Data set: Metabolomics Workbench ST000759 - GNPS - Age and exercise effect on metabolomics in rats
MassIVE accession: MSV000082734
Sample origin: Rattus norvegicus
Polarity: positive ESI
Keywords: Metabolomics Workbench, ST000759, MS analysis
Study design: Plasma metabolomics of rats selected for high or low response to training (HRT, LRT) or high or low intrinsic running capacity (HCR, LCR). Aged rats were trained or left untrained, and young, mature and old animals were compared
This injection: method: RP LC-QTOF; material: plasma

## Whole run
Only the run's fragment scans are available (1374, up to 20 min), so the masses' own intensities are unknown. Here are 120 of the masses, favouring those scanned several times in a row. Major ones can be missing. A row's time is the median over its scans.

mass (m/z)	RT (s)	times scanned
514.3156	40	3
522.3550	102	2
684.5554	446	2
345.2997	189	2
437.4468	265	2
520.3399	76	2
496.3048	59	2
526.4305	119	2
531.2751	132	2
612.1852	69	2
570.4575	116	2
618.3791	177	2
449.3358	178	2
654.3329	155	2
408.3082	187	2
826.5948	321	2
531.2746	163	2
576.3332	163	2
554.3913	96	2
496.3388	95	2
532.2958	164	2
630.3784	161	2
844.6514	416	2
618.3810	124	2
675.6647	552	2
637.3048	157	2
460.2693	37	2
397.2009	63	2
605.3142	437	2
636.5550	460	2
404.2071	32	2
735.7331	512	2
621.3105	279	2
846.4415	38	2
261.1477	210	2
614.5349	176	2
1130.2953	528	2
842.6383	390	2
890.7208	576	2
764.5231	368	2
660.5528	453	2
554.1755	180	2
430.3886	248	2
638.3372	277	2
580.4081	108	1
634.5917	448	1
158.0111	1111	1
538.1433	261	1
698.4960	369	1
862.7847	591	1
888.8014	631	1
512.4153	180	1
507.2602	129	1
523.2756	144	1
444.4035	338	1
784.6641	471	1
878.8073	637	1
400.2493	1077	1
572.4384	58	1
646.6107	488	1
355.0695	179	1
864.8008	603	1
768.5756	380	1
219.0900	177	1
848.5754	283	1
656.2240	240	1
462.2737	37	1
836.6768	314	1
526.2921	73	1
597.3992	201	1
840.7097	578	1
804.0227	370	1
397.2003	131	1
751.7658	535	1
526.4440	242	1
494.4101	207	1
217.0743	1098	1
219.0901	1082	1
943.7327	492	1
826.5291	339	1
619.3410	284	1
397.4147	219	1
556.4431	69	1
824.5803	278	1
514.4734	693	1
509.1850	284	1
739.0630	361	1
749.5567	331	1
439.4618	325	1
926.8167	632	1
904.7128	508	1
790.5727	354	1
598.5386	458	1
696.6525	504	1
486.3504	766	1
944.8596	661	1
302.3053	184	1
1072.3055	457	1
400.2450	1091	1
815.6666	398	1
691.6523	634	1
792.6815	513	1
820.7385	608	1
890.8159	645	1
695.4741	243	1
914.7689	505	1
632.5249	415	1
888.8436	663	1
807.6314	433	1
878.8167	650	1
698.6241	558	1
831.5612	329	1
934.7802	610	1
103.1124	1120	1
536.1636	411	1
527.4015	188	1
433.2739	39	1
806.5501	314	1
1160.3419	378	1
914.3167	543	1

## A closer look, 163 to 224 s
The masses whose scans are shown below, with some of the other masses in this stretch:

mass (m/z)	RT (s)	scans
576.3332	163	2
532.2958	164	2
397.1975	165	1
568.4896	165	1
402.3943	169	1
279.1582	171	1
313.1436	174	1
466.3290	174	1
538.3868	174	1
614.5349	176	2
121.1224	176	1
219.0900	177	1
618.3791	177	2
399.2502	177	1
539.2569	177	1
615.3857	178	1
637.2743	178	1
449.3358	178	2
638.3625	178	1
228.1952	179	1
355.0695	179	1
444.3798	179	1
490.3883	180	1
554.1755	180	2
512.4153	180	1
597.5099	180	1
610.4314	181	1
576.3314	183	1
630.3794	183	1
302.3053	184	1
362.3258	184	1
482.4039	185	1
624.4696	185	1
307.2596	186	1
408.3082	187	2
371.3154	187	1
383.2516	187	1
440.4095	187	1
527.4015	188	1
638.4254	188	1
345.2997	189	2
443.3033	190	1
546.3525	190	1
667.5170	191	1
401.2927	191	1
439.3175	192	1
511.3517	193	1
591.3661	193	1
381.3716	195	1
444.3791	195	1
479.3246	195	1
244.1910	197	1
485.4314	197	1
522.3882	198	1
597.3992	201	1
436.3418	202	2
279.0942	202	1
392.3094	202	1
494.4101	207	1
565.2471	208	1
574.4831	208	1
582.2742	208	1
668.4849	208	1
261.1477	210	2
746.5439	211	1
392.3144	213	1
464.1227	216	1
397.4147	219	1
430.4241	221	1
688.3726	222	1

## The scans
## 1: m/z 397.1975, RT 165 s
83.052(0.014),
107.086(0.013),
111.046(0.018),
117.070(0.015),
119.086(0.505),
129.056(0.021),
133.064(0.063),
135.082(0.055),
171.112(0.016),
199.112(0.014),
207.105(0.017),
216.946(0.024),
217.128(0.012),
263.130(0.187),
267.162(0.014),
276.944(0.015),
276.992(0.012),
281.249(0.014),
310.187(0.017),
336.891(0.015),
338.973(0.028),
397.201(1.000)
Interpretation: Composition C24H29O5+; not identified further.
Chance of each structure for C24H30O6 [M+H-H2O]+:
21% Dimethyldibenzylidene sorbitol, Cc1ccc(C2OC3COC(c4ccc(C)c(C)c4)OC3C(C(O)CO)O2)cc1C
4% Cc1ccc(C)c(C2OC3COC(c4cc(C)ccc4C)OC3C(C(O)CO)O2)c1
75% not listed
Peaks:
119.086 C9H11+
129.056 C6H9O3+
133.064 C9H9O+
263.130 C15H19O4+ (C9H10O lost)
397.201 C24H29O5+ (precursor)

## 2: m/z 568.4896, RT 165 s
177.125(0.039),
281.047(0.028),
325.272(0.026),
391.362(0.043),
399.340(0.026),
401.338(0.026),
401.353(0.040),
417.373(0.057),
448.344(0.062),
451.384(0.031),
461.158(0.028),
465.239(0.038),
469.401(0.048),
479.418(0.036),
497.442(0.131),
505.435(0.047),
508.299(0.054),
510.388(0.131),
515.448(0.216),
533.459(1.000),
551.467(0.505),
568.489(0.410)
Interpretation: Precursor loses NH3 to 551.467. Candidate ion formulas, none certain: C34H66NO5+, score 0.40.

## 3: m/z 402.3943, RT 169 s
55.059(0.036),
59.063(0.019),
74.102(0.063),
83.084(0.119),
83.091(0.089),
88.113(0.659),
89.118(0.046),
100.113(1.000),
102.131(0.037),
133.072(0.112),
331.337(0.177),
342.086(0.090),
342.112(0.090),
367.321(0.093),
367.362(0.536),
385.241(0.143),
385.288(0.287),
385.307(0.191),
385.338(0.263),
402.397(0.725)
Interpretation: Ion formula probably C24H52NO3+. A better scan would help confirm this.

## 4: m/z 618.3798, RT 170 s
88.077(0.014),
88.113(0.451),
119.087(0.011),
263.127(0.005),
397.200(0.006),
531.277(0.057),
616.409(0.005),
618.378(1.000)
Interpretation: Low-mass fragments fit 88.113 C5H14N+. Candidate ion formulas, none certain: C38H52NO6+, score 0.16.

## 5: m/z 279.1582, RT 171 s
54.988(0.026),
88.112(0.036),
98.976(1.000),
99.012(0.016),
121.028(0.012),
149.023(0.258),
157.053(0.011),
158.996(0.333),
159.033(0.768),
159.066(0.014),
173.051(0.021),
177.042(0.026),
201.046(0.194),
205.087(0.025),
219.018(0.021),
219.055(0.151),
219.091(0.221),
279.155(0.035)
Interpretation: Probably not a sample metabolite as such: calcium adduct ion, CaC10H27N2O4+.

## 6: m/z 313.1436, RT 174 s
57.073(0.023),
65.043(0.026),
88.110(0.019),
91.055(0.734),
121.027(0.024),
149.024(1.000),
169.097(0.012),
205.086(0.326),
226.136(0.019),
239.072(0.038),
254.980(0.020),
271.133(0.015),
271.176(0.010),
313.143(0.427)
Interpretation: [M+H]+ of C19H20O4; probably Benzyl butyl phthalate, CCCCOC(=O)c1ccccc1C(=O)OCc1ccccc1 or a near isomer. Likely class: Benzene and substituted derivatives.
Chance of each structure for C19H20O4 [M+H]+:
45% Benzyl butyl phthalate, CCCCOC(=O)c1ccccc1C(=O)OCc1ccccc1
55% not listed
Peaks:
91.055 C7H7+
149.024 C8H5O3+ (C11H16O lost)
205.086 C12H13O3+ (C7H8O lost)
313.143 C19H21O4+ (precursor)

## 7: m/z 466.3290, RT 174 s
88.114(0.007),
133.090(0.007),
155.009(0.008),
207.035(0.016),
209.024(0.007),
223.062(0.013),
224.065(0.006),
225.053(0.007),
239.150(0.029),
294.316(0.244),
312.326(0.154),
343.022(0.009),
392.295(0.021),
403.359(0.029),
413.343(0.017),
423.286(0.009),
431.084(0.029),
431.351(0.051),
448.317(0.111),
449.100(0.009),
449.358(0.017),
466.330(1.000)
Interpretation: C23H49NO6P+; most likely C23H48NO6P as [M+H]+. No structure assigned.
Peaks:
294.316 C20H40N+ (C3H9O6P lost)
312.326 C20H42NO+ (C3H7O5P lost)
392.295 C20H43NO4P+ (C3H6O2 lost)
448.317 C23H47NO5P+ (H2O lost)
466.330 C23H49NO6P+ (precursor)

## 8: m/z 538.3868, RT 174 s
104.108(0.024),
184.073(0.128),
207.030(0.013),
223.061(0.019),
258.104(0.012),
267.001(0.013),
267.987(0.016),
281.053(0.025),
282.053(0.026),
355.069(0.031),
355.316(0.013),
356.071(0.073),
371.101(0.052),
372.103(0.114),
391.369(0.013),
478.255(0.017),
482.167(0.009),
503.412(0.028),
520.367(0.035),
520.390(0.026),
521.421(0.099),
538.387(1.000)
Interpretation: lysophosphatidylcholine; LPC 19:0; C27H56NO7P; [M+H]+. The spectrum gives chain length, not branching or attachment site.
Peaks:
184.073 C5H15NO4P+
538.387 C27H57NO7P+ (precursor)

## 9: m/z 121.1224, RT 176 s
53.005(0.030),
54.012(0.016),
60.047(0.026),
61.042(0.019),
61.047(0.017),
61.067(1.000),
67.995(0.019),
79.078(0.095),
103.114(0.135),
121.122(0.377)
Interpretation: Ion formula probably C6H17O2+. Much of the strong signal is not assigned to this ion.

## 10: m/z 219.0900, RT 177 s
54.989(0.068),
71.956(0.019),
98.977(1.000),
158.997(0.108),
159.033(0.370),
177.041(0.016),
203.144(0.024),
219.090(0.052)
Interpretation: Likely metal adduct ion.

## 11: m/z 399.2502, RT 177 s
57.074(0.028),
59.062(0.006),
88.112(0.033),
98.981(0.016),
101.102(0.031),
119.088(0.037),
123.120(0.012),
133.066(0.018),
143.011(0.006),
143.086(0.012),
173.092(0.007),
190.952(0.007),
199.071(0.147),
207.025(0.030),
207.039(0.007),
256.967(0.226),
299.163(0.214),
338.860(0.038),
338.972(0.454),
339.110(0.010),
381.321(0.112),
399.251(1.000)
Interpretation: Ion formula probably C18H40O7P+.

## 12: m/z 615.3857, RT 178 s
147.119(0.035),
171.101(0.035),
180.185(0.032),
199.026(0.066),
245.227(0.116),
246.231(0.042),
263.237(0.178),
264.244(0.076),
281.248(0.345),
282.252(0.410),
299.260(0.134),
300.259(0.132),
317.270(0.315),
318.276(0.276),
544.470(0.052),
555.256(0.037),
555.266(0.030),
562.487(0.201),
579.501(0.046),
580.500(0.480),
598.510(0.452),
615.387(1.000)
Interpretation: Ion formula probably C34H56NaO8+. This ion alone may not settle the call.

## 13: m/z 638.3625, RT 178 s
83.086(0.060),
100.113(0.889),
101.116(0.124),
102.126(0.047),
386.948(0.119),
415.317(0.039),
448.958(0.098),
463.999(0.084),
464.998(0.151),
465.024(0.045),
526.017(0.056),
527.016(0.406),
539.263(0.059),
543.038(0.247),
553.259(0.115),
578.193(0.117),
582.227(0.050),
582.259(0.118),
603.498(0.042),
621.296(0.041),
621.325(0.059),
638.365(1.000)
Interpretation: Low-mass fragments fit 100.113 C6H14N+, 83.086 C6H11+.

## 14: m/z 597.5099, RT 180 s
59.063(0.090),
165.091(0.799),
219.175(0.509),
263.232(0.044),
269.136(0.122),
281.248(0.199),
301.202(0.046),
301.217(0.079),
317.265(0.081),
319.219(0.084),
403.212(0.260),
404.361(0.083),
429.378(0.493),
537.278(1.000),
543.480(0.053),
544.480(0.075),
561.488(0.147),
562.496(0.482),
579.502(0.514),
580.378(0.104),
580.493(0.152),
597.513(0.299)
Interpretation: Ion formula probably C36H69O6+. This ion alone may not settle the call.
Peaks:
165.091 C10H13O2+
219.175 C15H23O+
281.248 C18H33O2+
301.202 C16H29O5+
301.217 C20H29O2+
543.480 C36H63O3+ (3 H2O lost)
561.488 C36H65O4+ (2 H2O lost)
562.496 C36H66O4+•
579.502 C36H67O5+ (H2O lost)
597.513 C36H69O6+ (precursor)

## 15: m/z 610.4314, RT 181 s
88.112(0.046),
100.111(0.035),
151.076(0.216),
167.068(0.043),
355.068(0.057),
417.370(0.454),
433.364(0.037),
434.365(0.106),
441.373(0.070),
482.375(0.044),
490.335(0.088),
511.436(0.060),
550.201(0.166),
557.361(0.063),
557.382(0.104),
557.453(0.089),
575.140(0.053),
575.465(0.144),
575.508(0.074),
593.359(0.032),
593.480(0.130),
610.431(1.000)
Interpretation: Ion formula probably C34H60NO8+.

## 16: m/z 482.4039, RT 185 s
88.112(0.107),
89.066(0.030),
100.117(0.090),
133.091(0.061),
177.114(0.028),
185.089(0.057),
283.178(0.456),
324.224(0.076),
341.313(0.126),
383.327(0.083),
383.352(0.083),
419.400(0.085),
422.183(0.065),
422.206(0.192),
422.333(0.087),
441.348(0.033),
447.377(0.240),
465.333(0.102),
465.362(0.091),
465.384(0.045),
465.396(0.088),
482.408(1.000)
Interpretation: Ion formula probably C25H56NO7+. This spectrum alone may not be enough to confirm it.

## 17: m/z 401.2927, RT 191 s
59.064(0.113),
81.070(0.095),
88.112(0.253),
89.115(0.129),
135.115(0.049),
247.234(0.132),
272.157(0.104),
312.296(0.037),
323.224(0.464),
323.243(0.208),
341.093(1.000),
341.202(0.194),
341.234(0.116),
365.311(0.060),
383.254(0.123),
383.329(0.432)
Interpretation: Low-mass fragments fit 88.112 C5H14N+, 81.070 C6H9+.

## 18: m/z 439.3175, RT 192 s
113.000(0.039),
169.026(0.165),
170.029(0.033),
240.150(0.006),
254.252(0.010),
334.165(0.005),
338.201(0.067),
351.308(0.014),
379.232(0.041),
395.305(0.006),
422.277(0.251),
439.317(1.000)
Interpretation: Ion formula probably C22H48O6P+.

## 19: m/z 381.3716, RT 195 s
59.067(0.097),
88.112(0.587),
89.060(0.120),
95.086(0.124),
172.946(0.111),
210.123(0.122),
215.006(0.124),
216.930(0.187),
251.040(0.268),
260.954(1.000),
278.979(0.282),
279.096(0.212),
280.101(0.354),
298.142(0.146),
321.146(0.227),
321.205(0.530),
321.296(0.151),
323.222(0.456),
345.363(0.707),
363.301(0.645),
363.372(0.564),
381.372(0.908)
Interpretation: Low-mass fragments fit 95.086 C7H11+, 89.060 C4H9O2+, 88.112 C5H14N+.

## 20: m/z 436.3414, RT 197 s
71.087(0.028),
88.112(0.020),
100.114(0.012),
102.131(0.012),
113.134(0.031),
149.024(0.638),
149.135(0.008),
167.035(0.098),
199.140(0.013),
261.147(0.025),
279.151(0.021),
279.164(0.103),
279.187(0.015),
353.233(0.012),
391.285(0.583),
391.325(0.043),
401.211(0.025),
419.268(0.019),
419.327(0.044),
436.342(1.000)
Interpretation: C26H46NO4+; most likely C26H42O4 as [M+NH4]+. No structure assigned. Likely class: Benzene and substituted derivatives.
Peaks:
71.087 C5H11+
149.024 C8H5O3+
167.035 C8H7O4+
391.285 C24H39O4+ (C2H7N lost)
436.342 C26H46NO4+ (precursor)

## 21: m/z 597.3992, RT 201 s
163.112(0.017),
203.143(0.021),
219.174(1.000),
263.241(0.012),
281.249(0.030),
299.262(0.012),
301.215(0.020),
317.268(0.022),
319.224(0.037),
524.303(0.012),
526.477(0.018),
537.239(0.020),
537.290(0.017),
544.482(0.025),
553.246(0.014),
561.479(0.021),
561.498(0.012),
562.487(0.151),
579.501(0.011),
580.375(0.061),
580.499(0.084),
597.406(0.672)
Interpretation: Candidate ion formulas, none certain: C34H53N4O5+, score 0.14.

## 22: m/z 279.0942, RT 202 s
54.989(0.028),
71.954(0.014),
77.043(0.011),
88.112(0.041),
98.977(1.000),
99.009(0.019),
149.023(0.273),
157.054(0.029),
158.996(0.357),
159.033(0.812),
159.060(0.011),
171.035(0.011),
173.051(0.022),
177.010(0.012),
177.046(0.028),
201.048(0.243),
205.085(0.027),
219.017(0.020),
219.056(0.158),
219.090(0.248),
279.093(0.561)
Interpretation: Likely metal adduct ion.

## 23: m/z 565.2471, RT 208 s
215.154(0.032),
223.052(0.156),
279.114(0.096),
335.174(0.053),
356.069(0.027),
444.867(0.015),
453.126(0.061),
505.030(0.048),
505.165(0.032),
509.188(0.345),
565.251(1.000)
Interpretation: Ion formula probably C29H43O7P2+.
Peaks:
223.052 C11H12O3P+
335.174 C12H33O6P2+
453.126 C21H27O7P2+ (C8H16 lost)
509.188 C25H35O7P2+ (C4H8 lost)
565.251 C29H43O7P2+ (precursor)

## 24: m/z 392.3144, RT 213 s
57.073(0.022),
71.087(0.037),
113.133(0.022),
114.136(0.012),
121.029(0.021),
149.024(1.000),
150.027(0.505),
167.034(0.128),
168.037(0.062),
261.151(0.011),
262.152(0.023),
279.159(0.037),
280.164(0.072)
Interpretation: Ion formula probably C24H42NO3+. This spectrum alone may not be enough to confirm it.
Peaks:
149.024 C8H5O3+

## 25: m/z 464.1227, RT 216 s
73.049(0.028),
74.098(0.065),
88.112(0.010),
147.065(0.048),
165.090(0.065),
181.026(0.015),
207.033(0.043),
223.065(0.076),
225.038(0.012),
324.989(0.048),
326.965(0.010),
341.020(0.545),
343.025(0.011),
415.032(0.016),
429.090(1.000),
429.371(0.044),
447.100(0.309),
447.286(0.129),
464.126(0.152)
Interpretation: Likely siloxane background ion.

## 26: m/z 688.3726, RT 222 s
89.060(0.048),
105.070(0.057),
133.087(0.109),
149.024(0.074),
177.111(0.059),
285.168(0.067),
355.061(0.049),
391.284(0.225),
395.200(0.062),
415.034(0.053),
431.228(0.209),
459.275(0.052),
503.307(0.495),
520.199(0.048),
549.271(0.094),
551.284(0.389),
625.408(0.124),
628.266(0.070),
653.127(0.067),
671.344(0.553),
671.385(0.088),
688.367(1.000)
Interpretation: Low-mass fragments fit 133.087 C6H13O3+, 105.070 C8H9+, 89.060 C4H9O2+.

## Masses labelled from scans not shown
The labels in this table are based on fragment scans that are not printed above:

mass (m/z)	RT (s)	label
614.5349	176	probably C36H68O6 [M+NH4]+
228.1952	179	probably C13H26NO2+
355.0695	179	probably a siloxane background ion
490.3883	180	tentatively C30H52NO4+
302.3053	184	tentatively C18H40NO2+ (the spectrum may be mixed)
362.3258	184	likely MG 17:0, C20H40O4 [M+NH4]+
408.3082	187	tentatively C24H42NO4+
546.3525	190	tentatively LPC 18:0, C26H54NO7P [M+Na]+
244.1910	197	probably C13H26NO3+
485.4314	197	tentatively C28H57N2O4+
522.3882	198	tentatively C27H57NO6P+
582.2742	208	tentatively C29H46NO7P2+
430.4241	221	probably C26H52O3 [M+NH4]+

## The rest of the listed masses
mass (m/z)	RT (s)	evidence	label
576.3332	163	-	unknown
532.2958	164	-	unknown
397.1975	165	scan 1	C24H29O5+
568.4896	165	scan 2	unknown
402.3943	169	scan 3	tentatively C24H52NO3+
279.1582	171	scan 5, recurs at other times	probably a calcium adduct ion (perhaps background, or a peak's tail)
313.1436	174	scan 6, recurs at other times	likely Benzyl butyl phthalate or an isomer, C19H20O4 [M+H]+, usually a lab contaminant (perhaps background, or a peak's tail)
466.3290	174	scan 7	probably C23H48NO6P [M+H]+
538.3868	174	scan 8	LPC 19:0, C27H56NO7P [M+H]+
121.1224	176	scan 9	tentatively C6H17O2+ (the spectrum may be mixed)
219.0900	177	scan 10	probably a metal adduct ion
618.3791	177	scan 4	unknown
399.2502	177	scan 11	tentatively C18H40O7P+
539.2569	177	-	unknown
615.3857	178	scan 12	tentatively C34H56NaO8+
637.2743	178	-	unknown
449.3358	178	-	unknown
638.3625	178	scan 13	unknown
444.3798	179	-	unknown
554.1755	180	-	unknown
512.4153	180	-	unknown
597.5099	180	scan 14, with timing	probably [M+H]+ of the molecule that gives 614.5349 (C36H68O6)
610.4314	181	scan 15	tentatively C34H60NO8+
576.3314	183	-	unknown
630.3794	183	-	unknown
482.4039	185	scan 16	tentatively C25H56NO7+
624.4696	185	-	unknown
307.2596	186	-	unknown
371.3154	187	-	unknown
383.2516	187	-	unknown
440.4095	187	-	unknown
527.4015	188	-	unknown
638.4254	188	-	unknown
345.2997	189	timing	probably [M+H]+ of the molecule that gives 362.3258 (likely MG 17:0)
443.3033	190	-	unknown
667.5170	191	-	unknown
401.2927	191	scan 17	unknown
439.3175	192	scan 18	tentatively C22H48O6P+
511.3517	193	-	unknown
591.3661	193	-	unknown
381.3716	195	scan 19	unknown
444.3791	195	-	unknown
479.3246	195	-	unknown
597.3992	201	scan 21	unknown
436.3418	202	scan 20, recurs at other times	probably C26H42O4 [M+NH4]+ (perhaps background, or a peak's tail)
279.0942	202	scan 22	probably a metal adduct ion
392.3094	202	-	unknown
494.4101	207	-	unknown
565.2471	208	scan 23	tentatively C29H43O7P2+
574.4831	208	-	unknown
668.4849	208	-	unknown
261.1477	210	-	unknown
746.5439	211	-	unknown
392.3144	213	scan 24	tentatively C24H42NO3+
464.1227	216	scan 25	probably a siloxane background ion
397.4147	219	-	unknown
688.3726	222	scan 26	unknown

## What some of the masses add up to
- At 176 s, 2 masses probably come from one molecule, C36H68O6: 614.5349 [M+NH4]+ and 597.5099 [M+H]+.
- At 184 s, 2 masses probably come from one molecule, likely MG 17:0 (C20H40O4): 362.3258 [M+NH4]+ and 345.2997 [M+H]+.